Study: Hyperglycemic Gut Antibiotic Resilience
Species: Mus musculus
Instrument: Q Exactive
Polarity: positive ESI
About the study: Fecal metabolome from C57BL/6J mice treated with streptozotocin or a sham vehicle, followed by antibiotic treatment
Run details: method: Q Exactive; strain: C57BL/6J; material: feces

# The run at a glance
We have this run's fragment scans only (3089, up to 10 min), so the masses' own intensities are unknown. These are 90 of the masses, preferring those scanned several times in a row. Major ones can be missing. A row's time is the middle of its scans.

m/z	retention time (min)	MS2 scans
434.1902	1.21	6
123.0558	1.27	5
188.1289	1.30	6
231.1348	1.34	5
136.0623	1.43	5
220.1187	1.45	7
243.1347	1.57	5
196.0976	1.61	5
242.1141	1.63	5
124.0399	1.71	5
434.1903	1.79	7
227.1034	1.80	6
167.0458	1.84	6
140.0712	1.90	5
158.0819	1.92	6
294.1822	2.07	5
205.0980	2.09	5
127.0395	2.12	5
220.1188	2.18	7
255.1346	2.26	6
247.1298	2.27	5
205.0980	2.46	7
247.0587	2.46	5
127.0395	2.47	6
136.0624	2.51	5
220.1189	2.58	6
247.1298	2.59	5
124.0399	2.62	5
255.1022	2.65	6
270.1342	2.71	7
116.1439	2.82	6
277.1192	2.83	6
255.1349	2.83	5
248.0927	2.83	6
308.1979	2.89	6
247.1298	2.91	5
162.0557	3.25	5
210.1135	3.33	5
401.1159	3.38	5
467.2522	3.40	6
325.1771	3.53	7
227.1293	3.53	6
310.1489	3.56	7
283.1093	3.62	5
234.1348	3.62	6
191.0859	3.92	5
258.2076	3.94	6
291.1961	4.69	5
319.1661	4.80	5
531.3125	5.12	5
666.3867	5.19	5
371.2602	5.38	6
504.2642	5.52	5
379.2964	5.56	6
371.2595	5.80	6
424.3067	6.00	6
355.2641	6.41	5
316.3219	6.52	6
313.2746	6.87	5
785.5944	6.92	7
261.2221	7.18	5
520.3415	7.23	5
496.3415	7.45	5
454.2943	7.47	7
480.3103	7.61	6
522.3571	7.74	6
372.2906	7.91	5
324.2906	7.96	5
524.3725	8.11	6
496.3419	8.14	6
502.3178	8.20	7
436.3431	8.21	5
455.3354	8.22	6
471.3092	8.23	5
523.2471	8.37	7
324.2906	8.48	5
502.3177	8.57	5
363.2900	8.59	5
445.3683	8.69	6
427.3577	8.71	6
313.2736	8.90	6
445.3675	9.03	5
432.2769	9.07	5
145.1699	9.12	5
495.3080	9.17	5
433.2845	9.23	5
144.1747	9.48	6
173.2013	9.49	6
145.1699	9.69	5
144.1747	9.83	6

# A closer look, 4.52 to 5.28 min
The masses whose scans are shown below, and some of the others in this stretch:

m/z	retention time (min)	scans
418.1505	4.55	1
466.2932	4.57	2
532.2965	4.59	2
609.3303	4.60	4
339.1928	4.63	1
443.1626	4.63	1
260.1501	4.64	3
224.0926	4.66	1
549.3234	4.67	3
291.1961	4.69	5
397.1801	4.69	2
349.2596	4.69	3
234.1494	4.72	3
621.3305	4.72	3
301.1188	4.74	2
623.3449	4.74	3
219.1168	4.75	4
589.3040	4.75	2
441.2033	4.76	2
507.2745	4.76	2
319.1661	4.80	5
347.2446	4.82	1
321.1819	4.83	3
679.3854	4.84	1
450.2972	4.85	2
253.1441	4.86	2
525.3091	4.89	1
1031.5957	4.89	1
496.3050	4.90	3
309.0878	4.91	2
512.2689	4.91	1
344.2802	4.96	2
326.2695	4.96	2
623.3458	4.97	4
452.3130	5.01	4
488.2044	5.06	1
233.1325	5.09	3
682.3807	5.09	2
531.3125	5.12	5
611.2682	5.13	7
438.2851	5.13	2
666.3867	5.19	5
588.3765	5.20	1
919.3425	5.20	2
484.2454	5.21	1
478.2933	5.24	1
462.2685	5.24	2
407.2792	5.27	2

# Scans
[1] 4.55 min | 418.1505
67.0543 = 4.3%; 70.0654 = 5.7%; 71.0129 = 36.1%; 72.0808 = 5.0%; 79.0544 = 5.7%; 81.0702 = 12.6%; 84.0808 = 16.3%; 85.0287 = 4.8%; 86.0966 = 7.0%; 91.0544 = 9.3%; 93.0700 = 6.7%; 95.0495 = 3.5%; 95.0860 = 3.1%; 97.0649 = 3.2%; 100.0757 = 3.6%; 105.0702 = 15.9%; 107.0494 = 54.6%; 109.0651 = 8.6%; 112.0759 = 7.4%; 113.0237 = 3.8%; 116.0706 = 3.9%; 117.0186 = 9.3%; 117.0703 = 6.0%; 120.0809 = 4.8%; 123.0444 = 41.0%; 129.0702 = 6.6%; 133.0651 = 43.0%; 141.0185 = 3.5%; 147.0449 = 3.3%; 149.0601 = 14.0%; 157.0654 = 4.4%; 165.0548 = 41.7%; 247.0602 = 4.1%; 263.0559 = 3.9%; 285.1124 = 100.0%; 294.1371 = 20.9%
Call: Ranked ion formulas (unconfirmed): C21H24NO8+, score 0.82. Assuming C21H24NO8+: assigned product ions: 285.1124 C17H17O4+, 247.0602 C13H11O5+, 165.0548 C9H9O3+, 157.0654 C11H9O+, 149.0601 C9H9O2+, 133.0651 C9H9O+, 129.0702 C10H9+, 123.0444 C7H7O2+, 117.0703 C9H9+, 117.0186 C4H5O4+, 109.0651 C7H9O+, 107.0494 C7H7O+, 105.0702 C8H9+, 93.0700 C7H9+, 91.0544 C7H7+, 85.0287 C4H5O2+, 81.0702 C6H9+, 79.0544 C6H7+, 71.0129 C3H3O2+, 67.0543 C5H7+. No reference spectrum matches.

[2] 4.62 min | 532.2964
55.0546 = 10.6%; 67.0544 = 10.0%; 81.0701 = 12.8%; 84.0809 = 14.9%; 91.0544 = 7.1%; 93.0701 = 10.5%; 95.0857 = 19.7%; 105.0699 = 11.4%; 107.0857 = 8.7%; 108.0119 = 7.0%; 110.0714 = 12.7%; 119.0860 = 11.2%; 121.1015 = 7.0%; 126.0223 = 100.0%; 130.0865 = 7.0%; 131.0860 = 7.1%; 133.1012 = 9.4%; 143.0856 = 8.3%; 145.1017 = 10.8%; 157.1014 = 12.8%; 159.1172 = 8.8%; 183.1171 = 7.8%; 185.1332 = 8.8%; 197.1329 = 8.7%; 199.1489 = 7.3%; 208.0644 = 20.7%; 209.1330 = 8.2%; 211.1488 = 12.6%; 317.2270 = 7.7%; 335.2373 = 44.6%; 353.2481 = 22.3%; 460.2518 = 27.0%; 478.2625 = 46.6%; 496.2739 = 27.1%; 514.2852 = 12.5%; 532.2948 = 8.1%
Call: Likely formula C26H45NO8S ([M+H]+, ion C26H46NO8S+).
Annotated peaks:
  m/z 55.0546 C4H7+
  m/z 67.0544 C5H7+
  m/z 81.0701 C6H9+
  m/z 84.0809 C5H10N+
  m/z 91.0544 C7H7+
  m/z 93.0701 C7H9+
  m/z 95.0857 C7H11+
  m/z 105.0699 C8H9+
  m/z 107.0857 C8H11+
  m/z 108.0119 C2H6NO2S+
  m/z 119.0860 C9H11+
  m/z 126.0223 C2H8NO3S+
  m/z 130.0865 C6H12NO2+
  m/z 131.0860 C10H11+
  m/z 133.1012 C10H13+
  m/z 143.0856 C11H11+
  m/z 145.1017 C11H13+
  m/z 157.1014 C12H13+
  m/z 159.1172 C12H15+
  m/z 183.1171 C14H15+
  m/z 185.1332 C14H17+
  m/z 197.1329 C15H17+
  m/z 199.1489 C15H19+
  m/z 208.0644 C7H14NO4S+
  m/z 209.1330 C16H17+
  m/z 211.1488 C16H19+
  m/z 317.2270 C24H29+
  m/z 335.2373 C24H31O+
  m/z 353.2481 C24H33O2+
  m/z 460.2518 C26H38NO4S+
  m/z 478.2625 C26H40NO5S+
  m/z 496.2739 C26H42NO6S+
  m/z 514.2852 C26H44NO7S+
  m/z 532.2948 C26H46NO8S+ precursor
Ranked candidates for C26H45NO8S [M+H]+:
  CC(CCC(=O)NCCS(=O)(=O)O)C1CCC2C3C(O)CC4C(O)C(O)CCC4(C)C3CC(O)C12C 0.09
  CC(CCC(=O)NCCS(=O)(=O)O)C1CCC2(O)C3C(O)CC4CC(O)CC(O)C4(C)C3CCC12C 0.05
  CC(CC(O)C(=O)NCCS(=O)(=O)O)C1CC(O)C2C3C(O)CC4CC(O)CCC4(C)C3CCC12C 0.05
  CC(CCC(=O)NCCS(=O)(=O)O)C1CCC2C3C(O)C(O)C4CC(O)CCC4(C)C3CC(O)C12C (in silico) 0.03
  not listed 0.78

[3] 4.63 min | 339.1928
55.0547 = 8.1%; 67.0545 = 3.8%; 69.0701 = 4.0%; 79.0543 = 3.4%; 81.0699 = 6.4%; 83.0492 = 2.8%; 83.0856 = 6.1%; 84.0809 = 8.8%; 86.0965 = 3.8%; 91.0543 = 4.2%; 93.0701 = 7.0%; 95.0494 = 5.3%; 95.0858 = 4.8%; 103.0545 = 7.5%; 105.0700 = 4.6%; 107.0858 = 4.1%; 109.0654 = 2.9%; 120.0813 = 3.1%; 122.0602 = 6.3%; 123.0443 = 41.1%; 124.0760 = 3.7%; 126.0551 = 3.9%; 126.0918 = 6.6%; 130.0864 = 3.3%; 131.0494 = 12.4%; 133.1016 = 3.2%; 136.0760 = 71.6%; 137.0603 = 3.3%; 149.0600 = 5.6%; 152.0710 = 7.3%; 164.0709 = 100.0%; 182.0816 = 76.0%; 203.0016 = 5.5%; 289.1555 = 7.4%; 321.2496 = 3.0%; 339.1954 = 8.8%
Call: Best ion formula, uncertain: C17H27N2O5+. Another ion of the same compound would help confirm this.
Annotated peaks:
  m/z 55.0547 C4H7+
  m/z 81.0699 C6H9+
  m/z 83.0856 C6H11+
  m/z 84.0809 C5H10N+
  m/z 91.0543 C7H7+
  m/z 93.0701 C7H9+
  m/z 95.0494 C6H7O+
  m/z 95.0858 C7H11+
  m/z 103.0545 C8H7+
  m/z 105.0700 C8H9+
  m/z 107.0858 C8H11+
  m/z 122.0602 C7H8NO+
  m/z 123.0443 C7H7O2+
  m/z 126.0918 C7H12NO+
  m/z 131.0494 C9H7O+
  m/z 136.0760 C8H10NO+
  m/z 149.0600 C9H9O2+
  m/z 152.0710 C8H10NO2+
  m/z 164.0709 C9H10NO2+
  m/z 182.0816 C9H12NO3+
  m/z 289.1555 C16H21N2O3+
  m/z 339.1954 C17H27N2O5+ precursor

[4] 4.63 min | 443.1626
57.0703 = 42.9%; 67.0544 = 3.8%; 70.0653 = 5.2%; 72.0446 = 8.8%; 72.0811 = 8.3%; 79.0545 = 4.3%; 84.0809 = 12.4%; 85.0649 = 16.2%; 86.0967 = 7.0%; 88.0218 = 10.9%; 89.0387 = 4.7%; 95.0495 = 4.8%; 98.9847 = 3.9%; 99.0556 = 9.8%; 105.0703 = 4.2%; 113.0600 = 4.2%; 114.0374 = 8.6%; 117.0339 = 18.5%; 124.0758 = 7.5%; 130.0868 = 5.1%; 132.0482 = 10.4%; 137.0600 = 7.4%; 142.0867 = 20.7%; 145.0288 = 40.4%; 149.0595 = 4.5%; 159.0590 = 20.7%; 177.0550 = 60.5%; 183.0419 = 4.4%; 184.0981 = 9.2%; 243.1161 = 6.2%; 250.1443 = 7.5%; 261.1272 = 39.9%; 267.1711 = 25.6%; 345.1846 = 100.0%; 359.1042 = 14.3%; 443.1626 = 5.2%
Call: Likely formula C16H31N2O8PS ([M+H]+, ion C16H32N2O8PS+).
Annotated peaks:
  m/z 57.0703 C4H9+
  m/z 70.0653 C4H8N+
  m/z 72.0446 C3H6NO+
  m/z 72.0811 C4H10N+
  m/z 79.0545 C6H7+
  m/z 84.0809 C5H10N+
  m/z 85.0649 C5H9O+
  m/z 86.0967 C5H12N+
  m/z 88.0218 C3H6NS+
  m/z 89.0387 C7H5+
  m/z 95.0495 C6H7O+
  m/z 99.0556 C4H7N2O+
  m/z 105.0703 C8H9+
  m/z 113.0600 C6H9O2+
  m/z 114.0374 C5H8NS+
  m/z 117.0339 C8H5O+
  m/z 124.0758 C7H10NO+
  m/z 130.0868 C6H12NO2+
  m/z 132.0482 C5H10NOS+
  m/z 137.0600 C8H9O2+
  m/z 142.0867 C7H12NO2+
  m/z 145.0288 C9H5O2+
  m/z 149.0595 C9H9O2+
  m/z 159.0590 C6H11N2OS+
  m/z 177.0550 C10H9O3+
  m/z 183.0419 C5H12O5P+
  m/z 184.0981 C9H14NO3+
  m/z 250.1443 C14H20NO3+
  m/z 261.1272 C11H21N2O3S+
  m/z 345.1846 C16H29N2O4S+
  m/z 359.1042 C11H24N2O7PS+
  m/z 443.1626 C16H32N2O8PS+ precursor
Ranked candidates for C16H31N2O8PS [M+H]+:
  CC(C)CC(=O)SCCNC(=O)CCNC(=O)C(O)C(C)(C)COP(=O)(O)O (in silico) 0.06
  CCC(C)C(=O)SCCNC(=O)CCNC(=O)C(O)C(C)(C)COP(=O)(O)O (in silico) 0.04
  CCCCC(=O)SCCNC(=O)CCNC(=O)C(O)C(C)(C)COP(=O)(O)O (in silico) 0.03
  not listed 0.87

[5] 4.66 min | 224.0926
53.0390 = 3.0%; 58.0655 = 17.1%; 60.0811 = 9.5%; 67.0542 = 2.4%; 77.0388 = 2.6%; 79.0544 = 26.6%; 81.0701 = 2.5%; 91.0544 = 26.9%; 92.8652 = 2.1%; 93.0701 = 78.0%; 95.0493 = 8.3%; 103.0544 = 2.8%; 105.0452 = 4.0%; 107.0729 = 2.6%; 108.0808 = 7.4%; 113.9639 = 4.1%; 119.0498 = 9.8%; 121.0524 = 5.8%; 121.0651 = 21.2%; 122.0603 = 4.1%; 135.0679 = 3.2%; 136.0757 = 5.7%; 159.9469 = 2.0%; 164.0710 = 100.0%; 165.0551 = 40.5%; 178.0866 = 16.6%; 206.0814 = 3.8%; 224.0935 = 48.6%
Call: The ion is C11H14NO4+.
Annotated peaks:
  m/z 58.0655 C3H8N+
  m/z 60.0811 C3H10N+
  m/z 79.0544 C6H7+
  m/z 91.0544 C7H7+
  m/z 93.0701 C7H9+
  m/z 95.0493 C6H7O+
  m/z 108.0808 C7H10N+
  m/z 119.0498 C8H7O+
  m/z 121.0651 C8H9O+
  m/z 122.0603 C7H8NO+
  m/z 136.0757 C8H10NO+
  m/z 164.0710 C9H10NO2+
  m/z 165.0551 C9H9O3+
  m/z 178.0866 C10H12NO2+
  m/z 224.0935 C11H14NO4+ precursor

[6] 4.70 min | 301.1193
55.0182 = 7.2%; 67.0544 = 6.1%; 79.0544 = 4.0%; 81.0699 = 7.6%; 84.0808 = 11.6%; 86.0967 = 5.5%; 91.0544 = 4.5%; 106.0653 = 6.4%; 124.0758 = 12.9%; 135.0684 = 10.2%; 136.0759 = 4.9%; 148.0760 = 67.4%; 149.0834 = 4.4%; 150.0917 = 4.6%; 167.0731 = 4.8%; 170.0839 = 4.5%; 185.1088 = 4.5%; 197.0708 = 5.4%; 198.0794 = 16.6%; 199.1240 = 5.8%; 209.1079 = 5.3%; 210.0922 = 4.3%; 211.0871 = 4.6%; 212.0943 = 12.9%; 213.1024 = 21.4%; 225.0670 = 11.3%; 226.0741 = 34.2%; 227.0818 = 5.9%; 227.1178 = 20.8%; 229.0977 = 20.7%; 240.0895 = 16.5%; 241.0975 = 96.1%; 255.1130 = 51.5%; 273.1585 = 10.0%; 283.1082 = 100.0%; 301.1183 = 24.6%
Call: Likely formula C16H16N2O4 ([M+H]+, ion C16H17N2O4+).
Annotated peaks:
  m/z 55.0182 C3H3O+
  m/z 67.0544 C5H7+
  m/z 81.0699 C6H9+
  m/z 84.0808 C5H10N+
  m/z 91.0544 C7H7+
  m/z 106.0653 C7H8N+
  m/z 124.0758 C7H10NO+
  m/z 135.0684 C8H9NO+•
  m/z 136.0759 C8H10NO+
  m/z 148.0760 C9H10NO+
  m/z 150.0917 C9H12NO+
  m/z 185.1088 C12H13N2+
  m/z 197.0708 C12H9N2O+
  m/z 198.0794 C12H10N2O+•
  m/z 199.1240 C13H15N2+
  m/z 209.1079 C14H13N2+
  m/z 210.0922 C14H12NO+
  m/z 211.0871 C13H11N2O+
  m/z 212.0943 C13H12N2O+•
  m/z 213.1024 C13H13N2O+
  m/z 225.0670 C13H9N2O2+
  m/z 226.0741 C13H10N2O2+•
  m/z 227.0818 C13H11N2O2+
  m/z 227.1178 C14H15N2O+
  m/z 229.0977 C13H13N2O2+
  m/z 240.0895 C14H12N2O2+•
  m/z 241.0975 C14H13N2O2+
  m/z 255.1130 C15H15N2O2+
  m/z 283.1082 C16H15N2O3+
  m/z 301.1183 C16H17N2O4+ precursor
Ranked candidates for C16H16N2O4 [M+H]+:
  C=CC1=C(C)C(=CC2=NC(=O)C(CCC(=O)O)=C2C)NC1=O 0.15
  not listed 0.85

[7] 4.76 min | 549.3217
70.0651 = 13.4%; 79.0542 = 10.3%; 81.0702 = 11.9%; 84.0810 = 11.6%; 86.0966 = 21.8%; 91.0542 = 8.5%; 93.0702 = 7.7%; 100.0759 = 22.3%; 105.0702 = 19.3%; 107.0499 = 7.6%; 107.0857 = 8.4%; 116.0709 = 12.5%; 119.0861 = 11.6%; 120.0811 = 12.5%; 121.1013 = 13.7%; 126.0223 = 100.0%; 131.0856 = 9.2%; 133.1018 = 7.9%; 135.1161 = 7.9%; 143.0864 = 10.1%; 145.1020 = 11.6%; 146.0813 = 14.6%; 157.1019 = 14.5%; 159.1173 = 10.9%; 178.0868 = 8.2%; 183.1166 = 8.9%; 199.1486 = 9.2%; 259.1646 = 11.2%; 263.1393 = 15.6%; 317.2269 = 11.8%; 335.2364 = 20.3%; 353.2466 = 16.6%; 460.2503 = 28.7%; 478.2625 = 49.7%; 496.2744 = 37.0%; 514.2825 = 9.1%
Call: Appears at about the same time as scan 2, and the two masses fit one molecule, C26H45NO8S, as [M+H]+ there and [M+NH4]+ here. So this ion is probably C26H49N2O8S+.
Annotated peaks:
  m/z 70.0651 C4H8N+
  m/z 79.0542 C6H7+
  m/z 81.0702 C6H9+
  m/z 84.0810 C5H10N+
  m/z 86.0966 C5H12N+
  m/z 91.0542 C7H7+
  m/z 93.0702 C7H9+
  m/z 100.0759 C5H10NO+
  m/z 105.0702 C8H9+
  m/z 107.0499 C7H7O+
  m/z 107.0857 C8H11+
  m/z 116.0709 C5H10NO2+
  m/z 119.0861 C9H11+
  m/z 120.0811 C8H10N+
  m/z 126.0223 C2H8NO3S+
  m/z 131.0856 C10H11+
  m/z 133.1018 C10H13+
  m/z 135.1161 C10H15+
  m/z 143.0864 C11H11+
  m/z 145.1020 C11H13+
  m/z 146.0813 C6H12NO3+
  m/z 157.1019 C12H13+
  m/z 159.1173 C12H15+
  m/z 178.0868 C10H12NO2+
  m/z 183.1166 C14H15+
  m/z 199.1486 C15H19+
  m/z 259.1646 C12H23N2O4+
  m/z 263.1393 C14H19N2O3+
  m/z 317.2269 C16H33N2O2S+
  m/z 478.2625 C26H40NO5S+
  m/z 496.2744 C26H42NO6S+
  m/z 514.2825 C26H44NO7S+
Ranked candidates for C26H45NO8S [M+NH4]+:
  CC(CCC(=O)NCCS(=O)(=O)O)C1CCC2(O)C3C(O)CC4CC(O)CC(O)C4(C)C3CCC12C 0.07
  CC(CCC(=O)NCCS(=O)(=O)O)C1CCC2C3C(O)CC4C(O)C(O)CCC4(C)C3CC(O)C12C 0.04
  not listed 0.89

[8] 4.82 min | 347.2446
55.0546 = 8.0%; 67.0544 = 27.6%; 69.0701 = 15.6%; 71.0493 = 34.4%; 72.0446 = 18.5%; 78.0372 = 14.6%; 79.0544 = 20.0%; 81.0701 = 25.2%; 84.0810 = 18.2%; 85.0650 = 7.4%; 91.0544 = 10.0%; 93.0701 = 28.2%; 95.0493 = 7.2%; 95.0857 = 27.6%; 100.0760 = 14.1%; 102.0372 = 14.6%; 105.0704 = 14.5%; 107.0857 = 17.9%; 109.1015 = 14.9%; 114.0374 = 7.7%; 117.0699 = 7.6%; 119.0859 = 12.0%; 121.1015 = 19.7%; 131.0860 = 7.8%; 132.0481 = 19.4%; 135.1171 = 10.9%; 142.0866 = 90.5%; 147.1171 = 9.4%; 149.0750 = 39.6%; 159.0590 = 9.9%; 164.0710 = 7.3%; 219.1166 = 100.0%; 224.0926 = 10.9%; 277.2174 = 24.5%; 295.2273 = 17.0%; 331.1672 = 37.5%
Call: Low-mass fragments fit 147.1171 C11H15+, 142.0866 C7H12NO2+, 135.1171 C10H15+, 131.0860 C10H11+, 119.0859 C9H11+, 117.0699 C9H9+, 109.1015 C8H13+, 107.0857 C8H11+, 105.0704 C8H9+, 100.0760 C5H10NO+, 95.0857 C7H11+, 93.0701 C7H9+, 91.0544 C7H7+, 84.0810 C5H10N+, 81.0701 C6H9+, 79.0544 C6H7+, 72.0446 C3H6NO+, 71.0493 C4H7O+, 69.0701 C5H9+, 67.0544 C5H7+, 55.0546 C4H7+. Often a marker: 84.0810 (lysine or pipecolate immonium); isomers are possible. No formula scored well. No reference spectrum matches.

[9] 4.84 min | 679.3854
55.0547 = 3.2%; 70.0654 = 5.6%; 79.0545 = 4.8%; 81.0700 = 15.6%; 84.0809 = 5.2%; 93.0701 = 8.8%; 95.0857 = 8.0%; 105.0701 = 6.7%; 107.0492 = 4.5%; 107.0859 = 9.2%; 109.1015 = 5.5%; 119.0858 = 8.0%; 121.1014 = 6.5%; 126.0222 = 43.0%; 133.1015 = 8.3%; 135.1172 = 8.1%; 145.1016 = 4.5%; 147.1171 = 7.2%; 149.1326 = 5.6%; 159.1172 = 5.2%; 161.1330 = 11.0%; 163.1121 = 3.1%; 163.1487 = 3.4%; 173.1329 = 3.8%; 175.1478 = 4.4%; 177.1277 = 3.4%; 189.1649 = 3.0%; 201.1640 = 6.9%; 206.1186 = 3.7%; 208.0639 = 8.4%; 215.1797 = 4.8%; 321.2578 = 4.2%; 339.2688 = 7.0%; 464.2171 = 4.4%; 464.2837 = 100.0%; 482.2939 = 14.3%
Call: Likely formula C32H55NO11S ([M+NH4]+, ion C32H59N2O11S+).
Annotated peaks:
  m/z 70.0654 C4H8N+
  m/z 79.0545 C6H7+
  m/z 81.0700 C6H9+
  m/z 84.0809 C5H10N+
  m/z 93.0701 C7H9+
  m/z 95.0857 C7H11+
  m/z 105.0701 C8H9+
  m/z 107.0492 C7H7O+
  m/z 107.0859 C8H11+
  m/z 109.1015 C8H13+
  m/z 119.0858 C9H11+
  m/z 126.0222 C2H8NO3S+
  m/z 133.1015 C10H13+
  m/z 135.1172 C10H15+
  m/z 145.1016 C11H13+
  m/z 147.1171 C11H15+
  m/z 149.1326 C11H17+
  m/z 159.1172 C12H15+
  m/z 161.1330 C12H17+
  m/z 175.1478 C13H19+
  m/z 201.1640 C15H21+
  m/z 208.0639 C7H14NO4S+
  m/z 215.1797 C16H23+
  m/z 339.2688 C24H35O+
  m/z 464.2171 C17H38NO11S+
  m/z 482.2939 C26H44NO5S+
Ranked candidates for C32H55NO11S [M+NH4]+:
  CC(CCC(=O)NCCS(=O)(=O)O)C1CCC2C3C(O)CC4CC(OC5OC(CO)C(O)C(O)C5O)CCC4(C)C3CCC12C (in silico) 0.09
  CC(CCC(=O)NCCS(=O)(=O)O)C1CCC2C3C(OC4OC(CO)C(O)C(O)C4O)CC4CC(O)CCC4(C)C3CCC12C (in silico) 0.03
  not listed 0.88

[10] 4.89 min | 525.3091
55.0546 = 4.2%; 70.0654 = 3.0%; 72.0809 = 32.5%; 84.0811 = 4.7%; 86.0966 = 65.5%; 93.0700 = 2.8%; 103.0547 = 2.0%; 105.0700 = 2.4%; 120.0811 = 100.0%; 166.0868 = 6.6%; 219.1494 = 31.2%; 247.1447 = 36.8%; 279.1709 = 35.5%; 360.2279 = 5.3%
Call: Likely formula C29H40N4O5 ([M+H]+, ion C29H41N4O5+).
Annotated peaks:
  m/z 55.0546 C4H7+
  m/z 72.0809 C4H10N+
  m/z 84.0811 C5H10N+
  m/z 86.0966 C5H12N+
  m/z 120.0811 C8H10N+
  m/z 166.0868 C9H12NO2+
  m/z 219.1494 C13H19N2O+
  m/z 247.1447 C14H19N2O2+
  m/z 279.1709 C15H23N2O3+
  m/z 360.2279 C20H30N3O3+
Ranked candidates for C29H40N4O5 [M+H]+:
  CC(C)CC(NC(=O)C(NC(=O)C(N)Cc1ccccc1)C(C)C)C(=O)NC(Cc1ccccc1)C(=O)O (in silico) 0.18
  CCC(C)C(NC(=O)C(NC(=O)C(N)Cc1ccccc1)C(C)C)C(=O)NC(Cc1ccccc1)C(=O)O (in silico) 0.05
  not listed 0.77

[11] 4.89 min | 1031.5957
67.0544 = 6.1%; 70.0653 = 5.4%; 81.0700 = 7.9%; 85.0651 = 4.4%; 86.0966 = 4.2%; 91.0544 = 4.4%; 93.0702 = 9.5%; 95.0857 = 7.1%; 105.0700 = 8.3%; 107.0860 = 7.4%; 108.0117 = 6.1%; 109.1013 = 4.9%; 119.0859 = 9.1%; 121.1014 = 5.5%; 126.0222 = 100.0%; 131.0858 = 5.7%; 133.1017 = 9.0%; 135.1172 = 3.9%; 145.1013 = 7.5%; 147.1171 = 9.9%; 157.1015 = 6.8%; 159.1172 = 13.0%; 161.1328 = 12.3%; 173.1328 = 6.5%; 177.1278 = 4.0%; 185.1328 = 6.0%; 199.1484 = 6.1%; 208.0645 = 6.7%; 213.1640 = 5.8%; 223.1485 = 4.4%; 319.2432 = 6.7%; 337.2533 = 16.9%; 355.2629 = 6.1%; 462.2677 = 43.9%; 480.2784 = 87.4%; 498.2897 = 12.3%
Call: The ion is C52H91N2O14S2+.
Annotated peaks:
  m/z 67.0544 C5H7+
  m/z 70.0653 C4H8N+
  m/z 81.0700 C6H9+
  m/z 85.0651 C5H9O+
  m/z 86.0966 C5H12N+
  m/z 91.0544 C7H7+
  m/z 93.0702 C7H9+
  m/z 95.0857 C7H11+
  m/z 105.0700 C8H9+
  m/z 107.0860 C8H11+
  m/z 108.0117 C2H6NO2S+
  m/z 109.1013 C8H13+
  m/z 119.0859 C9H11+
  m/z 126.0222 C2H8NO3S+
  m/z 131.0858 C10H11+
  m/z 133.1017 C10H13+
  m/z 145.1013 C11H13+
  m/z 147.1171 C11H15+
  m/z 157.1015 C12H13+
  m/z 159.1172 C12H15+
  m/z 161.1328 C12H17+
  m/z 173.1328 C13H17+
  m/z 185.1328 C14H17+
  m/z 199.1484 C15H19+
  m/z 208.0645 C7H14NO4S+
  m/z 213.1640 C16H21+
  m/z 355.2629 C24H35O2+
  m/z 462.2677 C26H40NO4S+

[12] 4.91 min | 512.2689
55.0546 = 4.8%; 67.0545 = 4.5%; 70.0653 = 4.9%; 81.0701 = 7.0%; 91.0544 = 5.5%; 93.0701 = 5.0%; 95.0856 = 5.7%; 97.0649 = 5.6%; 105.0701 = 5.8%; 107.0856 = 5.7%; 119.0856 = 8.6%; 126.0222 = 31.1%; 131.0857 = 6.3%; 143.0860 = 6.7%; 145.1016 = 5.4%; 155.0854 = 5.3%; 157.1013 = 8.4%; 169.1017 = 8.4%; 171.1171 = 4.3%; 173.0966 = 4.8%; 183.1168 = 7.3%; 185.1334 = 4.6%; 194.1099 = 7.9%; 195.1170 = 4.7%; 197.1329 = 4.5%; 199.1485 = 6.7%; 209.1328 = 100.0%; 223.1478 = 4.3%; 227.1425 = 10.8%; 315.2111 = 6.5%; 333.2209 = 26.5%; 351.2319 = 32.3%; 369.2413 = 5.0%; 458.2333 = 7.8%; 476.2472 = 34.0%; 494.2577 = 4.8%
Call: The ion is C26H42NO7S+.
Annotated peaks:
  m/z 55.0546 C4H7+
  m/z 67.0545 C5H7+
  m/z 70.0653 C4H8N+
  m/z 81.0701 C6H9+
  m/z 91.0544 C7H7+
  m/z 93.0701 C7H9+
  m/z 95.0856 C7H11+
  m/z 97.0649 C6H9O+
  m/z 105.0701 C8H9+
  m/z 107.0856 C8H11+
  m/z 119.0856 C9H11+
  m/z 126.0222 C2H8NO3S+
  m/z 131.0857 C10H11+
  m/z 143.0860 C11H11+
  m/z 145.1016 C11H13+
  m/z 155.0854 C12H11+
  m/z 157.1013 C12H13+
  m/z 169.1017 C13H13+
  m/z 171.1171 C13H15+
  m/z 173.0966 C12H13O+
  m/z 183.1168 C14H15+
  m/z 185.1334 C14H17+
  m/z 195.1170 C15H15+
  m/z 197.1329 C15H17+
  m/z 199.1485 C15H19+
  m/z 209.1328 C16H17+
  m/z 223.1478 C17H19+
  m/z 227.1425 C16H19O+
  m/z 315.2111 C24H27+
  m/z 333.2209 C24H29O+
  m/z 351.2319 C24H31O2+
  m/z 369.2413 C24H33O3+
  m/z 476.2472 C26H38NO5S+
  m/z 494.2577 C26H40NO6S+

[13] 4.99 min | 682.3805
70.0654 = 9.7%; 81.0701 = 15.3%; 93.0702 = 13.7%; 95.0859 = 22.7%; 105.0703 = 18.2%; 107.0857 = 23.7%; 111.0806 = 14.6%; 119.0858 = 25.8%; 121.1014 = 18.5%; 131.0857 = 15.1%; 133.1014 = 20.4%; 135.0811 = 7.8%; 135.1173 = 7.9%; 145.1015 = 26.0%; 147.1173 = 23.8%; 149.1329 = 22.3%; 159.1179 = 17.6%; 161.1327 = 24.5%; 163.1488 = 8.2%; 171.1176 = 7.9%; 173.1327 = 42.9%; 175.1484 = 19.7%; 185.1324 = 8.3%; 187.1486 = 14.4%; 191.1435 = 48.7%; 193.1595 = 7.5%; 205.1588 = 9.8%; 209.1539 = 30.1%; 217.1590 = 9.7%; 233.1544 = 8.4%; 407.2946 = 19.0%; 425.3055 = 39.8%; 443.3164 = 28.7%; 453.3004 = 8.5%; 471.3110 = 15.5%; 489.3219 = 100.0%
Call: Likely formula C35H52O12 ([M+NH4]+, ion C35H56NO12+).
Annotated peaks:
  m/z 81.0701 C6H9+
  m/z 93.0702 C7H9+
  m/z 95.0859 C7H11+
  m/z 105.0703 C8H9+
  m/z 107.0857 C8H11+
  m/z 111.0806 C7H11O+
  m/z 119.0858 C9H11+
  m/z 131.0857 C10H11+
  m/z 133.1014 C10H13+
  m/z 135.0811 C9H11O+
  m/z 135.1173 C10H15+
  m/z 145.1015 C11H13+
  m/z 147.1173 C11H15+
  m/z 149.1329 C11H17+
  m/z 159.1179 C12H15+
  m/z 161.1327 C12H17+
  m/z 163.1488 C12H19+
  m/z 171.1176 C13H15+
  m/z 173.1327 C13H17+
  m/z 175.1484 C13H19+
  m/z 185.1324 C14H17+
  m/z 187.1486 C14H19+
  m/z 191.1435 C13H19O+
  m/z 193.1595 C13H21O+
  m/z 205.1588 C14H21O+
  m/z 209.1539 C13H21O2+
  m/z 217.1590 C15H21O+
  m/z 233.1544 C15H21O2+
  m/z 407.2946 C28H39O2+
  m/z 425.3055 C28H41O3+
  m/z 443.3164 C28H43O4+
  m/z 453.3004 C29H41O4+
  m/z 471.3110 C29H43O5+
  m/z 489.3219 C29H45O6+

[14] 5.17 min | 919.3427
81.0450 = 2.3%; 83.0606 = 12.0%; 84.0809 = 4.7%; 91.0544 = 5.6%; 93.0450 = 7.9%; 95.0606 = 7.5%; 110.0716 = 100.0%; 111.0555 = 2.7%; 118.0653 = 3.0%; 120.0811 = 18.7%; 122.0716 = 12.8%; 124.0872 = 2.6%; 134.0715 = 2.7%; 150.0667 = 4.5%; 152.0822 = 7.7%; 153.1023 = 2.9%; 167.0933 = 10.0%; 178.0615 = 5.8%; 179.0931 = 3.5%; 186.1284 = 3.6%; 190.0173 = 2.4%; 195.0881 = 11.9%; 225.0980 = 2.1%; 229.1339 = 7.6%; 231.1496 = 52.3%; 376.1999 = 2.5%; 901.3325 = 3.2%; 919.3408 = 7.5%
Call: Low-mass fragments fit 120.0811 C8H10N+, 95.0606 C5H7N2+, 93.0450 C5H5N2+, 91.0544 C7H7+, 83.0606 C4H7N2+. Often a marker: 120.0811 (phenylalanine immonium); isomers are possible. No formula scored well. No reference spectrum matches.

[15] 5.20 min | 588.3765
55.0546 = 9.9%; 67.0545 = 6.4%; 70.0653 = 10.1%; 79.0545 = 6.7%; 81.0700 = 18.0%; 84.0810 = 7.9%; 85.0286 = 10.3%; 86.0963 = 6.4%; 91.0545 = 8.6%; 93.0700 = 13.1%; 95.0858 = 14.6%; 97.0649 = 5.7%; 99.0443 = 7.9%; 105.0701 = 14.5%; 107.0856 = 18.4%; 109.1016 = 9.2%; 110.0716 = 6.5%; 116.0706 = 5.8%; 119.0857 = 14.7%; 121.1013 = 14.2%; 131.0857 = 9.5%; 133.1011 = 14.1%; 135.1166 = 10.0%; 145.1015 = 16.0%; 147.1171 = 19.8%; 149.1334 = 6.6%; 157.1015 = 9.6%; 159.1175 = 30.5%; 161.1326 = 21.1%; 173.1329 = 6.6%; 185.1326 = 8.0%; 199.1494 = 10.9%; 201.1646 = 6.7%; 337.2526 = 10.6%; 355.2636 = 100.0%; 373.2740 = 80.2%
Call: The ion is C30H54NO10+. Likely class: Steroids and steroid derivatives.
Annotated peaks:
  m/z 55.0546 C4H7+
  m/z 67.0545 C5H7+
  m/z 79.0545 C6H7+
  m/z 81.0700 C6H9+
  m/z 85.0286 C4H5O2+
  m/z 91.0545 C7H7+
  m/z 93.0700 C7H9+
  m/z 95.0858 C7H11+
  m/z 97.0649 C6H9O+
  m/z 99.0443 C5H7O2+
  m/z 105.0701 C8H9+
  m/z 107.0856 C8H11+
  m/z 109.1016 C8H13+
  m/z 119.0857 C9H11+
  m/z 131.0857 C10H11+
  m/z 133.1011 C10H13+
  m/z 135.1166 C10H15+
  m/z 145.1015 C11H13+
  m/z 147.1171 C11H15+
  m/z 149.1334 C11H17+
  m/z 157.1015 C12H13+
  m/z 159.1175 C12H15+
  m/z 161.1326 C12H17+
  m/z 173.1329 C13H17+
  m/z 185.1326 C14H17+
  m/z 199.1494 C15H19+
  m/z 201.1646 C15H21+

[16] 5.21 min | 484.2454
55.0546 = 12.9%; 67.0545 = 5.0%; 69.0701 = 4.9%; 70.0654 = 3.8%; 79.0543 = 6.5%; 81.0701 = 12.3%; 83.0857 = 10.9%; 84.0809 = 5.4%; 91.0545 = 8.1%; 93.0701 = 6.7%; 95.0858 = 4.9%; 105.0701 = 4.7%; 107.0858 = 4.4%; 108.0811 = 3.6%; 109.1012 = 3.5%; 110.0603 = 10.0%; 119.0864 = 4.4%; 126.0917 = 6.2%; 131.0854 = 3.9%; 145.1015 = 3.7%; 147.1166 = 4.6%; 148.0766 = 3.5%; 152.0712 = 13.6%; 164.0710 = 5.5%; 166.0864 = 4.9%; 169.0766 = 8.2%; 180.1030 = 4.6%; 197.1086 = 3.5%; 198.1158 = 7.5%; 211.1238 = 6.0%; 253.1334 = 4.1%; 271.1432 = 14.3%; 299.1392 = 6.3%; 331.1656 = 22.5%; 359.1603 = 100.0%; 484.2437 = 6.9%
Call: Likely formula C26H33N3O6 ([M+H]+, ion C26H34N3O6+).
Annotated peaks:
  m/z 55.0546 C4H7+
  m/z 67.0545 C5H7+
  m/z 69.0701 C5H9+
  m/z 79.0543 C6H7+
  m/z 81.0701 C6H9+
  m/z 83.0857 C6H11+
  m/z 84.0809 C5H10N+
  m/z 91.0545 C7H7+
  m/z 93.0701 C7H9+
  m/z 95.0858 C7H11+
  m/z 105.0701 C8H9+
  m/z 107.0858 C8H11+
  m/z 110.0603 C6H8NO+
  m/z 119.0864 C9H11+
  m/z 126.0917 C7H12NO+
  m/z 147.1166 C11H15+
  m/z 152.0712 C8H10NO2+
  m/z 164.0710 C9H10NO2+
  m/z 166.0864 C9H12NO2+
  m/z 169.0766 C11H9N2+
  m/z 180.1030 C10H14NO2+
  m/z 211.1238 C14H15N2+
  m/z 253.1334 C16H17N2O+
  m/z 271.1432 C16H19N2O2+
  m/z 299.1392 C17H19N2O3+
  m/z 331.1656 C18H23N2O4+
  m/z 359.1603 C19H23N2O5+
  m/z 484.2437 C26H34N3O6+ precursor

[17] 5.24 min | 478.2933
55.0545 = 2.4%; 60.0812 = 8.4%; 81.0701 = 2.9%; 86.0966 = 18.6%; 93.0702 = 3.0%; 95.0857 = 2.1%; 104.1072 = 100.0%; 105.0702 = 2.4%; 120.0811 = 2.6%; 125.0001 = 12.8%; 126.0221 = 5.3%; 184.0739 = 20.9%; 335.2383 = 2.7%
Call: Likely formula C23H44NO7P ([M+H]+, ion C23H45NO7P+).
Annotated peaks:
  m/z 60.0812 C3H10N+
  m/z 86.0966 C5H12N+
  m/z 104.1072 C5H14NO+
  m/z 125.0001 C2H6O4P+
  m/z 184.0739 C5H15NO4P+

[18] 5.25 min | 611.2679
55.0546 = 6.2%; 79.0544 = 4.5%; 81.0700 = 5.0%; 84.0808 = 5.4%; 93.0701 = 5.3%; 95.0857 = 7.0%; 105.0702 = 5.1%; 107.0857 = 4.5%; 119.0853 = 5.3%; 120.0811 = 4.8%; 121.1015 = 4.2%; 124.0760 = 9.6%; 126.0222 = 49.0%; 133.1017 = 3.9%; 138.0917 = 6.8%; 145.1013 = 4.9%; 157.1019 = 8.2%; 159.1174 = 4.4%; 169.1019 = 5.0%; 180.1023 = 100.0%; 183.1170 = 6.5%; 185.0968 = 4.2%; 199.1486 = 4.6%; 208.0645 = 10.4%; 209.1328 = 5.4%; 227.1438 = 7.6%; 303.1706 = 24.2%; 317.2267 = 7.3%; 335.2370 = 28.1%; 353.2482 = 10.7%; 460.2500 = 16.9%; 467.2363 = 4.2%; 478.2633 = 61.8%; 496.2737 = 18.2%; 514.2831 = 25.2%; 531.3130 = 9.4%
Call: Likely formula C26H43NO10S2 ([M+NH4]+, ion C26H47N2O10S2+).
Annotated peaks:
  m/z 55.0546 C4H7+
  m/z 79.0544 C6H7+
  m/z 81.0700 C6H9+
  m/z 84.0808 C5H10N+
  m/z 93.0701 C7H9+
  m/z 95.0857 C7H11+
  m/z 105.0702 C8H9+
  m/z 107.0857 C8H11+
  m/z 119.0853 C9H11+
  m/z 120.0811 C8H10N+
  m/z 124.0760 C7H10NO+
  m/z 126.0222 C2H8NO3S+
  m/z 138.0917 C8H12NO+
  m/z 145.1013 C11H13+
  m/z 157.1019 C12H13+
  m/z 159.1174 C12H15+
  m/z 169.1019 C13H13+
  m/z 180.1023 C10H14NO2+
  m/z 183.1170 C14H15+
  m/z 185.0968 C13H13O+
  m/z 199.1486 C15H19+
  m/z 208.0645 C7H14NO4S+
  m/z 227.1438 C16H19O+
  m/z 303.1706 C17H23N2O3+
  m/z 460.2500 C23H40O7S+•
  m/z 478.2633 C22H40NO10+
  m/z 514.2831 C26H44NO7S+
  m/z 531.3130 C26H47N2O7S+
Ranked candidates for C26H43NO10S2 [M+NH4]+:
  CC(CCC(=O)NCCS(=O)(=O)O)C1CCC2C3C(=O)CC4CC(OS(=O)(=O)O)CCC4(C)C3CC(O)C12C (in silico) 0.06
  CC(CCC(=O)NCCS(=O)(=O)O)C1CCC2C3C(OS(=O)(=O)O)CC4CC(=O)CCC4(C)C3CC(O)C12C (in silico) 0.04
  not listed 0.90

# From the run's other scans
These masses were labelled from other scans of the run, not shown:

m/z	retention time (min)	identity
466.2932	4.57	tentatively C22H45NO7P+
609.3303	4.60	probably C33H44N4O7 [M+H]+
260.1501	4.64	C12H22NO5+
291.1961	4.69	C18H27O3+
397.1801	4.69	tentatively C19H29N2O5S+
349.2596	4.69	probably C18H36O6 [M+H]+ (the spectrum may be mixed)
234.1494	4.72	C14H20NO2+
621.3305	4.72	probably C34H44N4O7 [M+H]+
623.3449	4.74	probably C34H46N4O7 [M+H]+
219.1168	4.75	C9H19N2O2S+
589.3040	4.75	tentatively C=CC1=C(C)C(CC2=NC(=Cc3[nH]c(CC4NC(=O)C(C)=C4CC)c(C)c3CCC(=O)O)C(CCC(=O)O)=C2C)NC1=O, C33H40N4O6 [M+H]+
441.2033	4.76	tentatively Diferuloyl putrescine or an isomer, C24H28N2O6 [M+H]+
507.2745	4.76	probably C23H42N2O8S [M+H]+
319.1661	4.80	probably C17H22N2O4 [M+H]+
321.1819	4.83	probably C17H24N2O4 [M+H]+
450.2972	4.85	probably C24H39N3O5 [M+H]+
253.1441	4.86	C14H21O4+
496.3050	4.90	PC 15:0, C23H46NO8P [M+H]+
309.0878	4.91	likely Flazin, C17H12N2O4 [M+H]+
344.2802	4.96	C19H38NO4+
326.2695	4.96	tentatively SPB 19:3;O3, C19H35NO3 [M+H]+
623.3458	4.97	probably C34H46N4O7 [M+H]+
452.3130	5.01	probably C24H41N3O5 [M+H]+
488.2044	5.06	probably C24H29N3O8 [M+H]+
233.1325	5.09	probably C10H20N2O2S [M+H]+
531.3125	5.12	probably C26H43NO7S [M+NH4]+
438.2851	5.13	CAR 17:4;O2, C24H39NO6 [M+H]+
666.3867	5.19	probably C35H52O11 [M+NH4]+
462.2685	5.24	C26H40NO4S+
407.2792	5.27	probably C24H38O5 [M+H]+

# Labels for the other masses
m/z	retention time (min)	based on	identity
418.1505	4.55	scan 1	unknown
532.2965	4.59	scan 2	probably C26H45NO8S [M+H]+
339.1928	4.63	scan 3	tentatively C17H27N2O5+
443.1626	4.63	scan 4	probably C16H31N2O8PS [M+H]+
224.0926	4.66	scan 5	C11H14NO4+
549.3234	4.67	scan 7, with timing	probably [M+NH4]+ of the molecule that gives 532.2965 (C26H45NO8S)
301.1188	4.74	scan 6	probably C16H16N2O4 [M+H]+
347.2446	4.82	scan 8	unknown
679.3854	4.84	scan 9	probably C32H55NO11S [M+NH4]+
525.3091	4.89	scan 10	probably C29H40N4O5 [M+H]+
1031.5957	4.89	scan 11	C52H91N2O14S2+
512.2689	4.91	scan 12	C26H42NO7S+
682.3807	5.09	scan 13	probably C35H52O12 [M+NH4]+
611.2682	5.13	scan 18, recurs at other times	probably C26H43NO10S2 [M+NH4]+ (perhaps background, or a peak's tail)
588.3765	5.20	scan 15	C30H54NO10+
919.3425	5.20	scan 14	unknown
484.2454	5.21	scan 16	probably C26H33N3O6 [M+H]+
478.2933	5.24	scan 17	probably C23H44NO7P [M+H]+

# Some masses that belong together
- At 4.59 min, 2 masses probably come from one molecule, C26H45NO8S: 532.2965 [M+H]+ and 549.3234 [M+NH4]+.